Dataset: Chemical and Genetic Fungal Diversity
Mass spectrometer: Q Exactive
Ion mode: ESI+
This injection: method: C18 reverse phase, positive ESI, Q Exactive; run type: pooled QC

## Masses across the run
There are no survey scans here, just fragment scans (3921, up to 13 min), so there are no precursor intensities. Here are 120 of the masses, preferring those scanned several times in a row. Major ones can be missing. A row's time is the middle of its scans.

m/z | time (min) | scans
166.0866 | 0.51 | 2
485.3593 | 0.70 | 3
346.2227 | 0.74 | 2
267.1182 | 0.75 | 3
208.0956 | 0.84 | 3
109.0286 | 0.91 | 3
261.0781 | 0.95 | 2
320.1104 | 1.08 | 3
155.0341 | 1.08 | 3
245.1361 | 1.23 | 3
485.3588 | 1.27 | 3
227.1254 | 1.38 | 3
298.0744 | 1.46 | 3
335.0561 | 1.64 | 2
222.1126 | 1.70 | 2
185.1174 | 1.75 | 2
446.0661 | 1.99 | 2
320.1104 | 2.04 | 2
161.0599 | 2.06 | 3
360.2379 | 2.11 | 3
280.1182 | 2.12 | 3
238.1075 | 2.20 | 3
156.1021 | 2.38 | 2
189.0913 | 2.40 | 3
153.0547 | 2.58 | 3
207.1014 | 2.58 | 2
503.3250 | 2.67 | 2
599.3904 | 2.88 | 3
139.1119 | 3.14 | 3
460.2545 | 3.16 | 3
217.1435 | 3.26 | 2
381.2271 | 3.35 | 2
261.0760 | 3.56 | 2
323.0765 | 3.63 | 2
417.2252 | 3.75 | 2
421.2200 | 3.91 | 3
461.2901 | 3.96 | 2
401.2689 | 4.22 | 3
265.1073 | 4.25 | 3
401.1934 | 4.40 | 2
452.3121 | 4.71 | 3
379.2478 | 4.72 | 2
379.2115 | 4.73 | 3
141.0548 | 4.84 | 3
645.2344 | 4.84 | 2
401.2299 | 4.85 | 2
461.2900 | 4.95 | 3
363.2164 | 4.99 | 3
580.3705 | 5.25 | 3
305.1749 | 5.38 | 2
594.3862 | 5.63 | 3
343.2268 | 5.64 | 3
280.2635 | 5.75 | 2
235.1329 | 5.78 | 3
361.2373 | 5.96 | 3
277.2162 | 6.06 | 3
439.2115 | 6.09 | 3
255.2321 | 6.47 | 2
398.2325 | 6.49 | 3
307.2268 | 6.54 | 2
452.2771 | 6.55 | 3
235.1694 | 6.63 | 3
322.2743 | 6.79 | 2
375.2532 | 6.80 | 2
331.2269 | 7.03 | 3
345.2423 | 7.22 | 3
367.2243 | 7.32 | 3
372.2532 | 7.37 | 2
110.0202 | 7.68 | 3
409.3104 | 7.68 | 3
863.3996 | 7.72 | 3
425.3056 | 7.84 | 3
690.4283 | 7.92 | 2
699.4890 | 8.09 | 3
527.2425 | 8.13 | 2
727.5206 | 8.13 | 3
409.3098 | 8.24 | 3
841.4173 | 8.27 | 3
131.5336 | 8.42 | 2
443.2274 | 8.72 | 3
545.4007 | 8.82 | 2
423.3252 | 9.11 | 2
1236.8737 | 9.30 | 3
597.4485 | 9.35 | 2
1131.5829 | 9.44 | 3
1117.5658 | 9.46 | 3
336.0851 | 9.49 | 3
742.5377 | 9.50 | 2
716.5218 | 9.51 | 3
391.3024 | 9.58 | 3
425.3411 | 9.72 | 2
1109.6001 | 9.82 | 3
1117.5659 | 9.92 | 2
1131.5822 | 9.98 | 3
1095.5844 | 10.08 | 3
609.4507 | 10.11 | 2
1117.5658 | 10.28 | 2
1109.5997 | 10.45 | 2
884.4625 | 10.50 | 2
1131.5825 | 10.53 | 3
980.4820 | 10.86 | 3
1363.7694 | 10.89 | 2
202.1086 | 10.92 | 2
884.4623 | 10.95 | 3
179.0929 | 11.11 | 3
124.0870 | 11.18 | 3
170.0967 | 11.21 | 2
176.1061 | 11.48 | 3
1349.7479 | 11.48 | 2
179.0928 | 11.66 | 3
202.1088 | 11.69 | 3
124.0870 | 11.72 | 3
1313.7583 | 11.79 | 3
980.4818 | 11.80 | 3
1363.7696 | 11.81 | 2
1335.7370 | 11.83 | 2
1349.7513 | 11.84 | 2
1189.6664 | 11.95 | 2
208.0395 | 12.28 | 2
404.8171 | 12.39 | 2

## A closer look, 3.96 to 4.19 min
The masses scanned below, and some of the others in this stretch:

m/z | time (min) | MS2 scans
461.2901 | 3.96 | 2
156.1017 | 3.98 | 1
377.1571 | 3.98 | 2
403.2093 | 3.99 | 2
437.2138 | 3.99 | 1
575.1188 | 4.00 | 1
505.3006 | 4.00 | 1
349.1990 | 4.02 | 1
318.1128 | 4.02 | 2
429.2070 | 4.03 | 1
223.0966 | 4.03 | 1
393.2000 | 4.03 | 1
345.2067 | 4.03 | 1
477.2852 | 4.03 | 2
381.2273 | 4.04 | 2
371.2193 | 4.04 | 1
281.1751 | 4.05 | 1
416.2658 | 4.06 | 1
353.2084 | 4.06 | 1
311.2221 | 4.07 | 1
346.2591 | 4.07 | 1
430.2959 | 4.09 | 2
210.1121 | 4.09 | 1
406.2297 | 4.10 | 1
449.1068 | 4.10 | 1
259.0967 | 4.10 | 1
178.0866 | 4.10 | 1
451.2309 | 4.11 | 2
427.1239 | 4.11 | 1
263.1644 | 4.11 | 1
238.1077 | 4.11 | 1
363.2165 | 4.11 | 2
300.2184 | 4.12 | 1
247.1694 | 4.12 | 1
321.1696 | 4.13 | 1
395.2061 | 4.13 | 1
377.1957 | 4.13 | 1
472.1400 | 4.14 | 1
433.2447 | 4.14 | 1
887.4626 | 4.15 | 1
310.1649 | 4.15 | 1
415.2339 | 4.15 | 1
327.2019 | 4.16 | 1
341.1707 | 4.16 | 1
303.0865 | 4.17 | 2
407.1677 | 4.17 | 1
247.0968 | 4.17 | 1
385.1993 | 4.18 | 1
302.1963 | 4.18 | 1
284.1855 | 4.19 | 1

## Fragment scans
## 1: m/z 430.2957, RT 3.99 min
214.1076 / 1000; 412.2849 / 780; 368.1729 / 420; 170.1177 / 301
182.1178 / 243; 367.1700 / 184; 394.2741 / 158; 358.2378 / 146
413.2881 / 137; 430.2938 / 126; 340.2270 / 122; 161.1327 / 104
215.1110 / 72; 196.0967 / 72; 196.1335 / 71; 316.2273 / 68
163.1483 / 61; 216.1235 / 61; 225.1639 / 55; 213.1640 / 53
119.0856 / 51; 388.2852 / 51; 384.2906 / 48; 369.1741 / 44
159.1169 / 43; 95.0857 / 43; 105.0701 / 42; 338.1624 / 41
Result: Likely CCC(C)c1c(O)c(C(=O)C2C3C(C)CC(C)CC3C=CC2C2(C)OC2C)c(O)n1C (C26H39NO4, [M+H]+). (p = 0.73).
Candidates for C26H39NO4 [M+H]+, with the chance of each: CCC(C)c1c(O)c(C(=O)C2C3C(C)CC(C)CC3C=CC2C2(C)OC2C)c(O)n1C 73%; C=C(C(C)O)C1C=CC2CC(C)CC(C)C2C1C(O)=C1C(=O)C(C(C)CC)N(C)C1=O 8%; CC1=CC2CC(C)CC(C)C2C(C(=O)C2=C(O)C(C(C)C)N(C)C2=O)C1C1(C)OC1C 3%; none of these 16%
Assigned peaks: 430.2938 = C26H40NO4+ precursor; 412.2849 = C26H38NO3+; 394.2741 = C26H36NO2+; 388.2852 = C24H38NO3+; 384.2906 = C25H38NO2+; 358.2378 = C22H32NO3+; 340.2270 = C22H30NO2+; 316.2273 = C20H30NO2+; 225.1639 = C17H21+; 216.1235 = C10H18NO4+; 214.1076 = C10H16NO4+; 213.1640 = C16H21+; 196.1335 = C11H18NO2+; 196.0967 = C10H14NO3+; 182.1178 = C10H16NO2+; 170.1177 = C9H16NO2+; 163.1483 = C12H19+; 161.1327 = C12H17+; 159.1169 = C12H15+; 119.0856 = C9H11+; 105.0701 = C8H9+; 95.0857 = C7H11+

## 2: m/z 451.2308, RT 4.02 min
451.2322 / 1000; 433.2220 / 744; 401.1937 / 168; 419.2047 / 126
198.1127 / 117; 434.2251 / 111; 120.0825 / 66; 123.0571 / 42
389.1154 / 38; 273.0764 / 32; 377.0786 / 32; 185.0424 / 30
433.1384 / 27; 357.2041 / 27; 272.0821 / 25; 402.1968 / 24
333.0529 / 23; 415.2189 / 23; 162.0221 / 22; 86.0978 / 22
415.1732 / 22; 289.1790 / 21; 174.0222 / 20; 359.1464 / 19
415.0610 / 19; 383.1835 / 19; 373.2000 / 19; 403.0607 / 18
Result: The ion is C22H36NaO8+. A better scan would help confirm this.

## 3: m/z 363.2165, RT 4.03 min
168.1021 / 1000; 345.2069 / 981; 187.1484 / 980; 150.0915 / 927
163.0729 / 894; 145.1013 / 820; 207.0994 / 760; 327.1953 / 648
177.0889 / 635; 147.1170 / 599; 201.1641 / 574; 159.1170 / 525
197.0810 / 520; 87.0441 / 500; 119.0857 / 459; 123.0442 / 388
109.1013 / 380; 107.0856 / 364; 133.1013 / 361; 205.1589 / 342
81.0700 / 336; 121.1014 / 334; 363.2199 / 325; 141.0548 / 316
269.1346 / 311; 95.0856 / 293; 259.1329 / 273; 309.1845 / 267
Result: Likely formula C21H30O5 ([M+H]+, ion C21H31O5+). (p = 0.80).
Assigned peaks: 363.2199 = C21H31O5+ precursor; 345.2069 = C21H29O4+; 327.1953 = C21H27O3+; 309.1845 = C21H25O2+; 259.1329 = C16H19O3+; 205.1589 = C14H21O+; 201.1641 = C15H21+; 197.0810 = C10H13O4+; 187.1484 = C14H19+; 159.1170 = C12H15+; 147.1170 = C11H15+; 145.1013 = C11H13+; 141.0548 = C7H9O3+; 133.1013 = C10H13+; 123.0442 = C7H7O2+; 121.1014 = C9H13+; 119.0857 = C9H11+; 109.1013 = C8H13+; 107.0856 = C8H11+; 95.0856 = C7H11+; 87.0441 = C4H7O2+; 81.0700 = C6H9+

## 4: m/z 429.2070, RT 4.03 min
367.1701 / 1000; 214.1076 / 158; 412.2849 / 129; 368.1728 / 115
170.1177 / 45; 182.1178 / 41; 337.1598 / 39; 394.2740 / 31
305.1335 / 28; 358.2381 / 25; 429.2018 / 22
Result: Likely formula C15H30N6O7 ([M+Na]+, ion C15H30N6NaO7+). This ion alone may not settle the call. (p = 0.70).
Assigned peaks: 367.1701 = C13H24N6NaO5+; 214.1076 = C10H16NO4+; 182.1178 = C10H16NO2+; 170.1177 = C9H16NO2+

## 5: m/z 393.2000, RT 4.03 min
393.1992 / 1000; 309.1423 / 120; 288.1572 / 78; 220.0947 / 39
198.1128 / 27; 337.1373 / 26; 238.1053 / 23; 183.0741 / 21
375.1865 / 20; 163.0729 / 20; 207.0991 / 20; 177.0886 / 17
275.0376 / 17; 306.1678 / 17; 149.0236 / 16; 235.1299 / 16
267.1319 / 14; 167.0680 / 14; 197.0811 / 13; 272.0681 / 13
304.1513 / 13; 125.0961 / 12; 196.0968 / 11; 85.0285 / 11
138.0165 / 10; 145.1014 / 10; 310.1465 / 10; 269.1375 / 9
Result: Likely formula C18H30N2O6 ([M+Na]+, ion C18H30N2NaO6+). A better scan would help confirm this. (p = 0.72).
Candidates for C18H30N2O6 [M+Na]+, with the chance of each: CC(C)OCCOCc1ccc(OCC(O)CN(N=O)C(C)C)cc1O (in silico) 6%; CC(C)OCCOCc1ccc(OCC(O)CN(N=O)C(C)C)c(O)c1 (in silico) 3%; CC(CO)OCCOCc1ccc(OCC(O)CN(N=O)C(C)C)cc1 (in silico) 3%; none of these 88%
Assigned peaks: 393.1992 = C18H30N2NaO6+ precursor; 337.1373 = C14H22N2NaO6+; 309.1423 = C13H22N2NaO5+; 306.1678 = C15H25NNaO4+; 304.1513 = C15H23NNaO4+; 288.1572 = C15H23NNaO3+; 267.1319 = C11H20N2NaO4+; 238.1053 = C10H17NNaO4+; 220.0947 = C10H15NNaO3+; 207.0991 = C10H16NaO3+; 198.1128 = C10H16NO3+; 197.0811 = C10H13O4+; 196.0968 = C10H14NO3+; 183.0741 = C6H12N2NaO3+; 177.0886 = C9H14NaO2+; 167.0680 = C7H12NaO3+; 163.0729 = C8H12NaO2+; 149.0236 = C8H5O3+; 145.1014 = C11H13+; 138.0165 = C4H5NNaO3+; 125.0961 = C8H13O+; 85.0285 = C4H5O2+

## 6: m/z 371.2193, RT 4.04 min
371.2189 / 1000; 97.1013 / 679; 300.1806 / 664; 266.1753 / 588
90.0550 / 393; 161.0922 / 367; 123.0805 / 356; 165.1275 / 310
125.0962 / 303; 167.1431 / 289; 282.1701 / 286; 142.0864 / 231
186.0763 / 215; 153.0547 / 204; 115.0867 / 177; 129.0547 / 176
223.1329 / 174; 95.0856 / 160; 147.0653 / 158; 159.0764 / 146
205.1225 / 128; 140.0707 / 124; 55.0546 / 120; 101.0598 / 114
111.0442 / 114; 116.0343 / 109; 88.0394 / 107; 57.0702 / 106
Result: Appears at about the same time as scan 5, and together they fit one molecule, C18H30N2O6, as [M+Na]+ there and [M+H]+ here. So this ion is probably C18H31N2O6+.
Assigned peaks: 371.2189 = C18H31N2O6+ precursor; 300.1806 = C15H26NO5+; 282.1701 = C15H24NO4+; 266.1753 = C15H24NO3+; 223.1329 = C13H19O3+; 205.1225 = C13H17O2+; 186.0763 = C8H12NO4+; 167.1431 = C11H19O+; 165.1275 = C11H17O+; 161.0922 = C6H13N2O3+; 159.0764 = C6H11N2O3+; 153.0547 = C8H9O3+; 147.0653 = C6H11O4+; 142.0864 = C7H12NO2+; 140.0707 = C7H10NO2+; 129.0547 = C6H9O3+; 125.0962 = C8H13O+; 123.0805 = C8H11O+; 116.0343 = C4H6NO3+; 115.0867 = C5H11N2O+; 111.0442 = C6H7O2+; 101.0598 = C5H9O2+; 97.1013 = C7H13+; 95.0856 = C7H11+; 90.0550 = C3H8NO2+; 88.0394 = C3H6NO2+; 57.0702 = C4H9+; 55.0546 = C4H7+

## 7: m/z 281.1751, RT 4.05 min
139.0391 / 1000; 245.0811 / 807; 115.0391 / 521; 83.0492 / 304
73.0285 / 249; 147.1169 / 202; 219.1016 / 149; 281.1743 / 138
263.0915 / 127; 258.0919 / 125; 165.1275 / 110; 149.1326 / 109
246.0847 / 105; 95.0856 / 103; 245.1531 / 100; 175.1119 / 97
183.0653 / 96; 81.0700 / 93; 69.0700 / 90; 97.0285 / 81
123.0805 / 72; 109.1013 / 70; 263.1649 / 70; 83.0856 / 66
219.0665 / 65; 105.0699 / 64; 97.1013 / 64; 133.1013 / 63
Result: The ion is C16H25O4+. (p = 1.00).
Assigned peaks: 281.1743 = C16H25O4+ precursor; 263.1649 = C16H23O3+; 245.1531 = C16H21O2+; 219.1016 = C13H15O3+; 183.0653 = C9H11O4+; 175.1119 = C12H15O+; 165.1275 = C11H17O+; 149.1326 = C11H17+; 147.1169 = C11H15+; 139.0391 = C7H7O3+; 133.1013 = C10H13+; 123.0805 = C8H11O+; 115.0391 = C5H7O3+; 109.1013 = C8H13+; 105.0699 = C8H9+; 97.1013 = C7H13+; 97.0285 = C5H5O2+; 95.0856 = C7H11+; 83.0856 = C6H11+; 83.0492 = C5H7O+; 81.0700 = C6H9+; 73.0285 = C3H5O2+; 69.0700 = C5H9+

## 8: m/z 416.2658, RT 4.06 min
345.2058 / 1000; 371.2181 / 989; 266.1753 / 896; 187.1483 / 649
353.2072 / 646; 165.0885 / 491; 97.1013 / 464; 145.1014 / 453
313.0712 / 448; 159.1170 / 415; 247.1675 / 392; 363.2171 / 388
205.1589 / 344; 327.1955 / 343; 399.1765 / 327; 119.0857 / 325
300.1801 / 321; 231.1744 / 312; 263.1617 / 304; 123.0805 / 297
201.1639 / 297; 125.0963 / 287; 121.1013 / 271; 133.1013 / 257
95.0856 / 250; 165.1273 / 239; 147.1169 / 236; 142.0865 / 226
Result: The ion is C21H38NO7+. (p = 0.92).
Assigned peaks: 363.2171 = C21H31O5+; 345.2058 = C21H29O4+; 327.1955 = C21H27O3+; 300.1801 = C15H26NO5+; 266.1753 = C15H24NO3+; 205.1589 = C14H21O+; 201.1639 = C15H21+; 187.1483 = C14H19+; 165.1273 = C11H17O+; 159.1170 = C12H15+; 147.1169 = C11H15+; 145.1014 = C11H13+; 133.1013 = C10H13+; 125.0963 = C8H13O+; 123.0805 = C8H11O+; 121.1013 = C9H13+; 119.0857 = C9H11+; 97.1013 = C7H13+; 95.0856 = C7H11+

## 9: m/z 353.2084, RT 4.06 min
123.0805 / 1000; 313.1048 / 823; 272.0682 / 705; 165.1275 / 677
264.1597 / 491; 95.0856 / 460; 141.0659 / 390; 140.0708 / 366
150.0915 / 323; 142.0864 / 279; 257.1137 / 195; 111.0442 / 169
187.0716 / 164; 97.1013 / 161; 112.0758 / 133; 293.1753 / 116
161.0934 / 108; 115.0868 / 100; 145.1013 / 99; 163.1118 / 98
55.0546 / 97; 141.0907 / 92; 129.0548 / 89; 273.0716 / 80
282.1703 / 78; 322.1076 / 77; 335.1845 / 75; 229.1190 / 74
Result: Best ion formula, uncertain: C18H29N2O5+. A better scan would help confirm this. (p = 0.78).
Assigned peaks: 293.1753 = C17H25O4+; 282.1703 = C15H24NO4+; 264.1597 = C15H22NO3+; 257.1137 = C11H17N2O5+; 229.1190 = C10H17N2O4+; 187.0716 = C7H11N2O4+; 165.1275 = C11H17O+; 163.1118 = C11H15O+; 150.0915 = C9H12NO+; 145.1013 = C11H13+; 142.0864 = C7H12NO2+; 141.0907 = C8H13O2+; 141.0659 = C6H9N2O2+; 140.0708 = C7H10NO2+; 129.0548 = C6H9O3+; 123.0805 = C8H11O+; 115.0868 = C5H11N2O+; 112.0758 = C6H10NO+; 111.0442 = C6H7O2+; 97.1013 = C7H13+; 95.0856 = C7H11+; 55.0546 = C4H7+

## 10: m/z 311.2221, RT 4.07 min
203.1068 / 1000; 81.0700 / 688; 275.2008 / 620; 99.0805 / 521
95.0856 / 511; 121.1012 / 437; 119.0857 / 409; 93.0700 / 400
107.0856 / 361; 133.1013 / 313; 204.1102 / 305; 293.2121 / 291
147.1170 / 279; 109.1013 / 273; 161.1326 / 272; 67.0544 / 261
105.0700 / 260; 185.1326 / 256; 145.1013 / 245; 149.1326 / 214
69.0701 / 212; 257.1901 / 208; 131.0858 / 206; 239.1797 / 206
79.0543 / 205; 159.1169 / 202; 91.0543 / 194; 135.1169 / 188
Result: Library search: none. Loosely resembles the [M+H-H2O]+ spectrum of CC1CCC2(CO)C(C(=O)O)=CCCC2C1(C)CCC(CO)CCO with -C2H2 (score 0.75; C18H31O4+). Candidate ion formulas, none certain: C18H31O4+ 0.88. If C18H31O4+: fragments: 293.2121 C18H29O3+, 275.2008 C18H27O2+, 257.1901 C18H25O+, 239.1797 C18H23+, 161.1326 C12H17+, 159.1169 C12H15+, 149.1326 C11H17+, 147.1170 C11H15+, 145.1013 C11H13+, 135.1169 C10H15+, 133.1013 C10H13+, 131.0858 C10H11+, 121.1012 C9H13+, 119.0857 C9H11+, 109.1013 C8H13+, 107.0856 C8H11+, 105.0700 C8H9+, 99.0805 C6H11O+, 95.0856 C7H11+, 93.0700 C7H9+, 91.0543 C7H7+, 81.0700 C6H9+, 79.0543 C6H7+, 69.0701 C5H9+, 67.0544 C5H7+. Precursor loses H2O to 293.2121, 2 H2O to 275.2008, 3 H2O to 257.1901.

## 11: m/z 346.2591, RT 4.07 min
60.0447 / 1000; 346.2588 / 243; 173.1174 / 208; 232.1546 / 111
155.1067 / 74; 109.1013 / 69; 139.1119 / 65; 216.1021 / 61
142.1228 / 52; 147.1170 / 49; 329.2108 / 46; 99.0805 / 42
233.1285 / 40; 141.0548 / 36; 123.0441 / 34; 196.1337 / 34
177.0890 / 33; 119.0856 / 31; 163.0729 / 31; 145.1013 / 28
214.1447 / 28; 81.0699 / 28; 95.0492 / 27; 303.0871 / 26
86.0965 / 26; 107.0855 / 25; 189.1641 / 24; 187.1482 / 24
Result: Best ion formula, uncertain: C18H36NO5+. This ion alone may not settle the call. (p = 0.72).
Assigned peaks: 346.2588 = C18H36NO5+ precursor; 232.1546 = C11H22NO4+; 173.1174 = C9H17O3+; 155.1067 = C9H15O2+; 147.1170 = C11H15+; 142.1228 = C8H16NO+; 139.1119 = C9H15O+; 109.1013 = C8H13+; 99.0805 = C6H11O+; 60.0447 = C2H6NO+

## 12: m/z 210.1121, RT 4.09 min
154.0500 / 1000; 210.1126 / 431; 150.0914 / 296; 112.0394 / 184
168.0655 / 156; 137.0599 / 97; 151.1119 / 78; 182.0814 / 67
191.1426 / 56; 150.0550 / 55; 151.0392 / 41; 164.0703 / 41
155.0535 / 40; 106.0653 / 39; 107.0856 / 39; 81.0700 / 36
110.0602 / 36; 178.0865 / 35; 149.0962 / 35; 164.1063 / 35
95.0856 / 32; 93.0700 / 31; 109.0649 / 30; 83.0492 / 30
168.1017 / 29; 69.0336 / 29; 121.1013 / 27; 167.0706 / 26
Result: Likely formula C11H15NO3 ([M+H]+, ion C11H16NO3+). (p = 0.89).
Assigned peaks: 210.1126 = C11H16NO3+ precursor; 182.0814 = C9H12NO3+; 168.0655 = C8H10NO3+; 164.0703 = C9H10NO2+; 154.0500 = C7H8NO3+; 151.1119 = C10H15O+; 151.0392 = C8H7O3+; 150.0914 = C9H12NO+; 150.0550 = C8H8NO2+; 137.0599 = C8H9O2+; 112.0394 = C5H6NO2+

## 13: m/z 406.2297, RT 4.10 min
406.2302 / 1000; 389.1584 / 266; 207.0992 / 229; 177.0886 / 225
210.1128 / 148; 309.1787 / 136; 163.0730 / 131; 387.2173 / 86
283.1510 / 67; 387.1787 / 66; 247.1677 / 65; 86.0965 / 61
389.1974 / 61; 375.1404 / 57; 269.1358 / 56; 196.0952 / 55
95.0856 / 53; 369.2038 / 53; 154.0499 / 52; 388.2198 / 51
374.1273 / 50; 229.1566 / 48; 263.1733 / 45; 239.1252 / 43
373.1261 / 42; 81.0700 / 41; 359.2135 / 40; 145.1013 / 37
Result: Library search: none. No formula scored well. Precursor loses H2O to 388.2198. Low-mass fragments fit 154.0499 C7H8NO3+, 145.1013 C11H13+, 95.0856 C7H11+, 86.0965 C5H12N+, 81.0700 C6H9+. Possible markers: 86.0965 (leucine or isoleucine immonium).

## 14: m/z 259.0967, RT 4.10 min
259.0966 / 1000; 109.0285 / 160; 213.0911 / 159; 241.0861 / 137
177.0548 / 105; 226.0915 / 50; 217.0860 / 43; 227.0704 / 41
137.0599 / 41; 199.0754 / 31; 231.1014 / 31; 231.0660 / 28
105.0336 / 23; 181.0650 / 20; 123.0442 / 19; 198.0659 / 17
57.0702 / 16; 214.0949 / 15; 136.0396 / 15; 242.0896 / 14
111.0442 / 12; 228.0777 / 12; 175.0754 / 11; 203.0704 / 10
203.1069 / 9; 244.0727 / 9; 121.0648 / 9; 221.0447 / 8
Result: The ion is C15H15O4+. (p = 1.00).
Assigned peaks: 259.0966 = C15H15O4+ precursor; 241.0861 = C15H13O3+; 231.1014 = C14H15O3+; 231.0660 = C13H11O4+; 227.0704 = C14H11O3+; 217.0860 = C13H13O3+; 213.0911 = C14H13O2+; 203.1069 = C13H15O2+; 203.0704 = C12H11O3+; 199.0754 = C13H11O2+; 181.0650 = C13H9O+; 177.0548 = C10H9O3+; 175.0754 = C11H11O2+; 137.0599 = C8H9O2+; 123.0442 = C7H7O2+; 121.0648 = C8H9O+; 111.0442 = C6H7O2+; 109.0285 = C6H5O2+; 105.0336 = C7H5O+; 57.0702 = C4H9+

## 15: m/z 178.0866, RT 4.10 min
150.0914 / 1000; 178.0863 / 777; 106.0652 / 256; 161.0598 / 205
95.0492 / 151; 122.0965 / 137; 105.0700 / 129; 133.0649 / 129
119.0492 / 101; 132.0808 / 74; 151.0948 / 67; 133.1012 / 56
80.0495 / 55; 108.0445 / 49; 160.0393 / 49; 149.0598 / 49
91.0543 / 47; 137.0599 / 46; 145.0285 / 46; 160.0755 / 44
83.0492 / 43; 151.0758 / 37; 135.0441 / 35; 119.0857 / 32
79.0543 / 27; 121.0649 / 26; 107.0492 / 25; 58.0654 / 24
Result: The ion is C10H12NO2+. May be an in-source fragment. (p = 1.00).
Assigned peaks: 178.0863 = C10H12NO2+ precursor; 161.0598 = C10H9O2+; 160.0755 = C10H10NO+; 150.0914 = C9H12NO+; 149.0598 = C9H9O2+; 137.0599 = C8H9O2+; 133.0649 = C9H9O+; 132.0808 = C9H10N+; 122.0965 = C8H12N+; 119.0492 = C8H7O+; 108.0445 = C6H6NO+; 106.0652 = C7H8N+; 105.0700 = C8H9+; 95.0492 = C6H7O+; 91.0543 = C7H7+; 83.0492 = C5H7O+; 80.0495 = C5H6N+

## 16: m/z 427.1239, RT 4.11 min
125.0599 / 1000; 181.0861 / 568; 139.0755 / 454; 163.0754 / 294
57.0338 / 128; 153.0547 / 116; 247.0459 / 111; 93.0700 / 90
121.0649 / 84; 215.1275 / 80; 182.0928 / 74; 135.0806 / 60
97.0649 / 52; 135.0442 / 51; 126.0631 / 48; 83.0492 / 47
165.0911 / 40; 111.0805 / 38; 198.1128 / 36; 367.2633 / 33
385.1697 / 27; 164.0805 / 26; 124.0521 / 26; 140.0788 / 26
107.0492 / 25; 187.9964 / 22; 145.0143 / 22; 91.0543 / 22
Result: Best ion formula, uncertain: C20H27O6S2+. This ion alone may not settle the call. (p = 0.64).
Assigned peaks: 247.0459 = C10H15O3S2+; 215.1275 = C11H19O4+; 181.0861 = C10H13O3+; 165.0911 = C10H13O2+; 163.0754 = C10H11O2+; 153.0547 = C8H9O3+; 139.0755 = C8H11O2+; 135.0806 = C9H11O+; 135.0442 = C8H7O2+; 125.0599 = C7H9O2+; 121.0649 = C8H9O+; 97.0649 = C6H9O+; 93.0700 = C7H9+; 83.0492 = C5H7O+; 57.0338 = C3H5O+

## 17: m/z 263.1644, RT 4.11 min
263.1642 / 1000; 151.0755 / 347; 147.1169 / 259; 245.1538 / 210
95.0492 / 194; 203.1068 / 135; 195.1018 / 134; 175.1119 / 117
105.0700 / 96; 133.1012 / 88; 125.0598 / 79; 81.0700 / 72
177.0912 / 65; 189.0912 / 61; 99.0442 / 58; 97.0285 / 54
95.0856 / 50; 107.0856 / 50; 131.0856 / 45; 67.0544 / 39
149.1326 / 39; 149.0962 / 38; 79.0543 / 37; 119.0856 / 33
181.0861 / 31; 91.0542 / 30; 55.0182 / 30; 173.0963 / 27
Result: The ion is C16H23O3+. (p = 1.00).
Assigned peaks: 263.1642 = C16H23O3+ precursor; 245.1538 = C16H21O2+; 203.1068 = C13H15O2+; 195.1018 = C11H15O3+; 189.0912 = C12H13O2+; 181.0861 = C10H13O3+; 177.0912 = C11H13O2+; 175.1119 = C12H15O+; 173.0963 = C12H13O+; 151.0755 = C9H11O2+; 149.1326 = C11H17+; 149.0962 = C10H13O+; 147.1169 = C11H15+; 133.1012 = C10H13+; 131.0856 = C10H11+; 125.0598 = C7H9O2+; 119.0856 = C9H11+; 107.0856 = C8H11+; 105.0700 = C8H9+; 99.0442 = C5H7O2+; 97.0285 = C5H5O2+; 95.0856 = C7H11+; 95.0492 = C6H7O+; 91.0542 = C7H7+; 81.0700 = C6H9+; 79.0543 = C6H7+; 67.0544 = C5H7+; 55.0182 = C3H3O+

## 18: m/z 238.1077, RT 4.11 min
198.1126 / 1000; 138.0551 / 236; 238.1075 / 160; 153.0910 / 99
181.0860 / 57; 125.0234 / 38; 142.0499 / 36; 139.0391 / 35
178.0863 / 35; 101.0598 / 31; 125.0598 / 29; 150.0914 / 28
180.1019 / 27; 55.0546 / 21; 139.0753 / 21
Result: Likely formula C12H16NO4 ([M]+, ion C12H16NO4+). (p = 0.76).
Candidates for C12H16NO4 [M]+, with the chance of each: COC(=O)c1ccc[n+](CCCCC(=O)O)c1 (in silico) 12%; none of these 88%
Assigned peaks: 238.1075 = C12H16NO4+ precursor; 181.0860 = C10H13O3+; 153.0910 = C9H13O2+; 138.0551 = C7H8NO2+

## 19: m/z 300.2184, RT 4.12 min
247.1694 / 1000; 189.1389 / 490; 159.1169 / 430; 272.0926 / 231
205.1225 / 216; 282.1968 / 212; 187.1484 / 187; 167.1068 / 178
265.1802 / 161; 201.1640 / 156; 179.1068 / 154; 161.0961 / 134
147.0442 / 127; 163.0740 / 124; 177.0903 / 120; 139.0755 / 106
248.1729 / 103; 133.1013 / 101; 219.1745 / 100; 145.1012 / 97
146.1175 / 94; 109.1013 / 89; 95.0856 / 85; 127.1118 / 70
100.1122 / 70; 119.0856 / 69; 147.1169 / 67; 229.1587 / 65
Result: Best ion formula, uncertain: C16H30NO4+. (p = 0.57).
Assigned peaks: 265.1802 = C16H25O3+; 247.1694 = C16H23O2+; 229.1587 = C16H21O+; 219.1745 = C15H23O+; 205.1225 = C13H17O2+; 201.1640 = C15H21+; 187.1484 = C14H19+; 167.1068 = C10H15O2+; 161.0961 = C11H13O+; 159.1169 = C12H15+; 147.1169 = C11H15+; 147.0442 = C9H7O2+; 145.1012 = C11H13+; 139.0755 = C8H11O2+; 133.1013 = C10H13+; 127.1118 = C8H15O+; 119.0856 = C9H11+; 109.1013 = C8H13+; 95.0856 = C7H11+

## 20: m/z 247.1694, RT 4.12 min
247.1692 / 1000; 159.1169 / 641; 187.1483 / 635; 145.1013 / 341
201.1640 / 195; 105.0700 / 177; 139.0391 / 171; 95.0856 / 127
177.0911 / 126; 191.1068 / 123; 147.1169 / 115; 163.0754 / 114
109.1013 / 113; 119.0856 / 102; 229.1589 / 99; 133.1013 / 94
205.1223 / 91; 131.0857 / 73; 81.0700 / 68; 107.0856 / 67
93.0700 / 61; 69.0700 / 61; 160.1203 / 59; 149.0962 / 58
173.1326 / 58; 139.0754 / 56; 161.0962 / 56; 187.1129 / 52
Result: The ion is C16H23O2+. (p = 1.00).
Assigned peaks: 247.1692 = C16H23O2+ precursor; 229.1589 = C16H21O+; 205.1223 = C13H17O2+; 201.1640 = C15H21+; 191.1068 = C12H15O2+; 187.1483 = C14H19+; 177.0911 = C11H13O2+; 173.1326 = C13H17+; 163.0754 = C10H11O2+; 161.0962 = C11H13O+; 159.1169 = C12H15+; 149.0962 = C10H13O+; 147.1169 = C11H15+; 145.1013 = C11H13+; 139.0754 = C8H11O2+; 133.1013 = C10H13+; 131.0857 = C10H11+; 119.0856 = C9H11+; 109.1013 = C8H13+; 107.0856 = C8H11+; 105.0700 = C8H9+; 95.0856 = C7H11+; 93.0700 = C7H9+; 81.0700 = C6H9+; 69.0700 = C5H9+

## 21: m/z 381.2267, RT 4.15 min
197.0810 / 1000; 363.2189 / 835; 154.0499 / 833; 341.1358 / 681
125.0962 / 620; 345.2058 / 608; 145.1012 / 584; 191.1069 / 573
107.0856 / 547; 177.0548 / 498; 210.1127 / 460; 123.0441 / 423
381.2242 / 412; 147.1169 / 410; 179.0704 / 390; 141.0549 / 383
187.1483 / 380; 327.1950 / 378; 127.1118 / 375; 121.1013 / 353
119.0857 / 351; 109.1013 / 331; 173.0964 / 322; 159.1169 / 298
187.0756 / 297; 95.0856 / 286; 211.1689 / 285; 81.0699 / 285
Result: Best ion formula, uncertain: C21H33O6+. (p = 0.57).
Assigned peaks: 381.2242 = C21H33O6+ precursor; 345.2058 = C21H29O4+; 327.1950 = C21H27O3+; 211.1689 = C13H23O2+; 197.0810 = C10H13O4+; 191.1069 = C12H15O2+; 187.1483 = C14H19+; 187.0756 = C12H11O2+; 179.0704 = C10H11O3+; 177.0548 = C10H9O3+; 173.0964 = C12H13O+; 159.1169 = C12H15+; 147.1169 = C11H15+; 145.1012 = C11H13+; 141.0549 = C7H9O3+; 127.1118 = C8H15O+; 125.0962 = C8H13O+; 123.0441 = C7H7O2+; 121.1013 = C9H13+; 119.0857 = C9H11+; 109.1013 = C8H13+; 107.0856 = C8H11+; 95.0856 = C7H11+; 81.0699 = C6H9+

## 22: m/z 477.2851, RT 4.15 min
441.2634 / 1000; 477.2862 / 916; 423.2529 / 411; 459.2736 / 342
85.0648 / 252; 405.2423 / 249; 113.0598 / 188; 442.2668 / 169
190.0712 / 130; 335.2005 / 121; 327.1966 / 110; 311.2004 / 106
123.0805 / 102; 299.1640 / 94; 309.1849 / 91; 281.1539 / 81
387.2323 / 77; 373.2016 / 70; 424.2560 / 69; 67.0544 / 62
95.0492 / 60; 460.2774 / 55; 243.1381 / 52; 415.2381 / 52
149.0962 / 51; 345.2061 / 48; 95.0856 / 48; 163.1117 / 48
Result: The ion is C27H41O7+. (p = 1.00).
Assigned peaks: 477.2862 = C27H41O7+ precursor; 459.2736 = C27H39O6+; 441.2634 = C27H37O5+; 423.2529 = C27H35O4+; 405.2423 = C27H33O3+; 387.2323 = C27H31O2+; 373.2016 = C22H29O5+; 345.2061 = C21H29O4+; 327.1966 = C21H27O3+; 311.2004 = C21H27O2+; 299.1640 = C19H23O3+; 243.1381 = C16H19O2+; 163.1117 = C11H15O+; 149.0962 = C10H13O+; 123.0805 = C8H11O+; 113.0598 = C6H9O2+; 95.0856 = C7H11+; 95.0492 = C6H7O+; 85.0648 = C5H9O+; 67.0544 = C5H7+

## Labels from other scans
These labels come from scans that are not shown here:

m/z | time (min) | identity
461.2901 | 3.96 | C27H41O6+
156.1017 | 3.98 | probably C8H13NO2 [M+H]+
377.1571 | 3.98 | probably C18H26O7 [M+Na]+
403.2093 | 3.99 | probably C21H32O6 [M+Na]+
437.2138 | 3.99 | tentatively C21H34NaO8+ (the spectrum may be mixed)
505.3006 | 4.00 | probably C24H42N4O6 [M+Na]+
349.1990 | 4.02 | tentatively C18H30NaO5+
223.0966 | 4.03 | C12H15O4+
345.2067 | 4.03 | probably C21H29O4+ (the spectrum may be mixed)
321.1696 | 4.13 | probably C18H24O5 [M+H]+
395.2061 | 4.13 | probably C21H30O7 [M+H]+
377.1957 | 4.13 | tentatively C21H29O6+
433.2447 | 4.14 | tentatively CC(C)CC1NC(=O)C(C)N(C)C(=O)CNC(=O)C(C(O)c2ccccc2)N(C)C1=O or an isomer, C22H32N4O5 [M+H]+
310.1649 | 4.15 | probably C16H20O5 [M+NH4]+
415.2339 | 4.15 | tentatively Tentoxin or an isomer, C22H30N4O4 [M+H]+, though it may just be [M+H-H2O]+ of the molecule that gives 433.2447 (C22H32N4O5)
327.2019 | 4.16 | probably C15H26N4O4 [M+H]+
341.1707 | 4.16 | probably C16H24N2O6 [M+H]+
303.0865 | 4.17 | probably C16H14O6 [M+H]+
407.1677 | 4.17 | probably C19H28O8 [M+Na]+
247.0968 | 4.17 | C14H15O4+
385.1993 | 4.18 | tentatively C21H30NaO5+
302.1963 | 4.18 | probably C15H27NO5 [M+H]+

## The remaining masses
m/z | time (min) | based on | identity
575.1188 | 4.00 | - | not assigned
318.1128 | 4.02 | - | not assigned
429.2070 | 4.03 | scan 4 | probably C15H30N6O7 [M+Na]+
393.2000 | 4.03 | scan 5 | probably C18H30N2O6 [M+Na]+
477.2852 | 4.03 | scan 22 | C27H41O7+
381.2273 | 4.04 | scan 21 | tentatively C21H33O6+
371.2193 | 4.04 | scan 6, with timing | probably [M+H]+ of the molecule that gives 393.2000 (C18H30N2O6)
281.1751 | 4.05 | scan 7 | C16H25O4+
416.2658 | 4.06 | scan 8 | C21H38NO7+
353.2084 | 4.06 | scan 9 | tentatively C18H29N2O5+
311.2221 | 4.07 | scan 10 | not assigned
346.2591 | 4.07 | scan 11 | tentatively C18H36NO5+
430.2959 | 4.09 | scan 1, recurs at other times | likely CCC(C)c1c(O)c(C(=O)C2C3C(C)CC(C)CC3C=CC2C2(C)OC2C)c(O)n1C, C26H39NO4 [M+H]+ (perhaps background, or a peak's tail)
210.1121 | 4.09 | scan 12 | probably C11H15NO3 [M+H]+
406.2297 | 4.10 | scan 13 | not assigned
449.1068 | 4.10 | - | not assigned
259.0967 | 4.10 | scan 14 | C15H15O4+
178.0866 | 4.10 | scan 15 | C10H12NO2+
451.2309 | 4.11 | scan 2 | probably C22H36NaO8+
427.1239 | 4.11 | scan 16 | tentatively C20H27O6S2+
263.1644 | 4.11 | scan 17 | C16H23O3+
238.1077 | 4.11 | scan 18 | probably C12H16NO4 [M]+
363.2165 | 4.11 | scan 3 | probably C21H30O5 [M+H]+
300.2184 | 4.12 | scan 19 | tentatively C16H30NO4+
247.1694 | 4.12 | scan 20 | C16H23O2+
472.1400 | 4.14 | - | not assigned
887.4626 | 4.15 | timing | probably [2M+Na]+ of the molecule that gives 433.2447 (C22H32N4O5)
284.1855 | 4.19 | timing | probably [M+H-H2O]+ of the molecule that gives 302.1963 (C15H27NO5)

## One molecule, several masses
- At 4.03 min, 2 masses probably come from one molecule, C18H30N2O6: 393.2000 [M+Na]+ and 371.2193 [M+H]+.
- At 4.14 min, 2 masses probably come from one molecule, tentatively CC(C)CC1NC(=O)C(C)N(C)C(=O)CNC(=O)C(C(O)c2ccccc2)N(C)C1=O or an isomer (C22H32N4O5): 433.2447 [M+H]+ and 887.4626 [2M+Na]+.
- At 4.18 min, 2 masses probably come from one molecule, C15H27NO5: 302.1963 [M+H]+ and 284.1855 [M+H-H2O]+.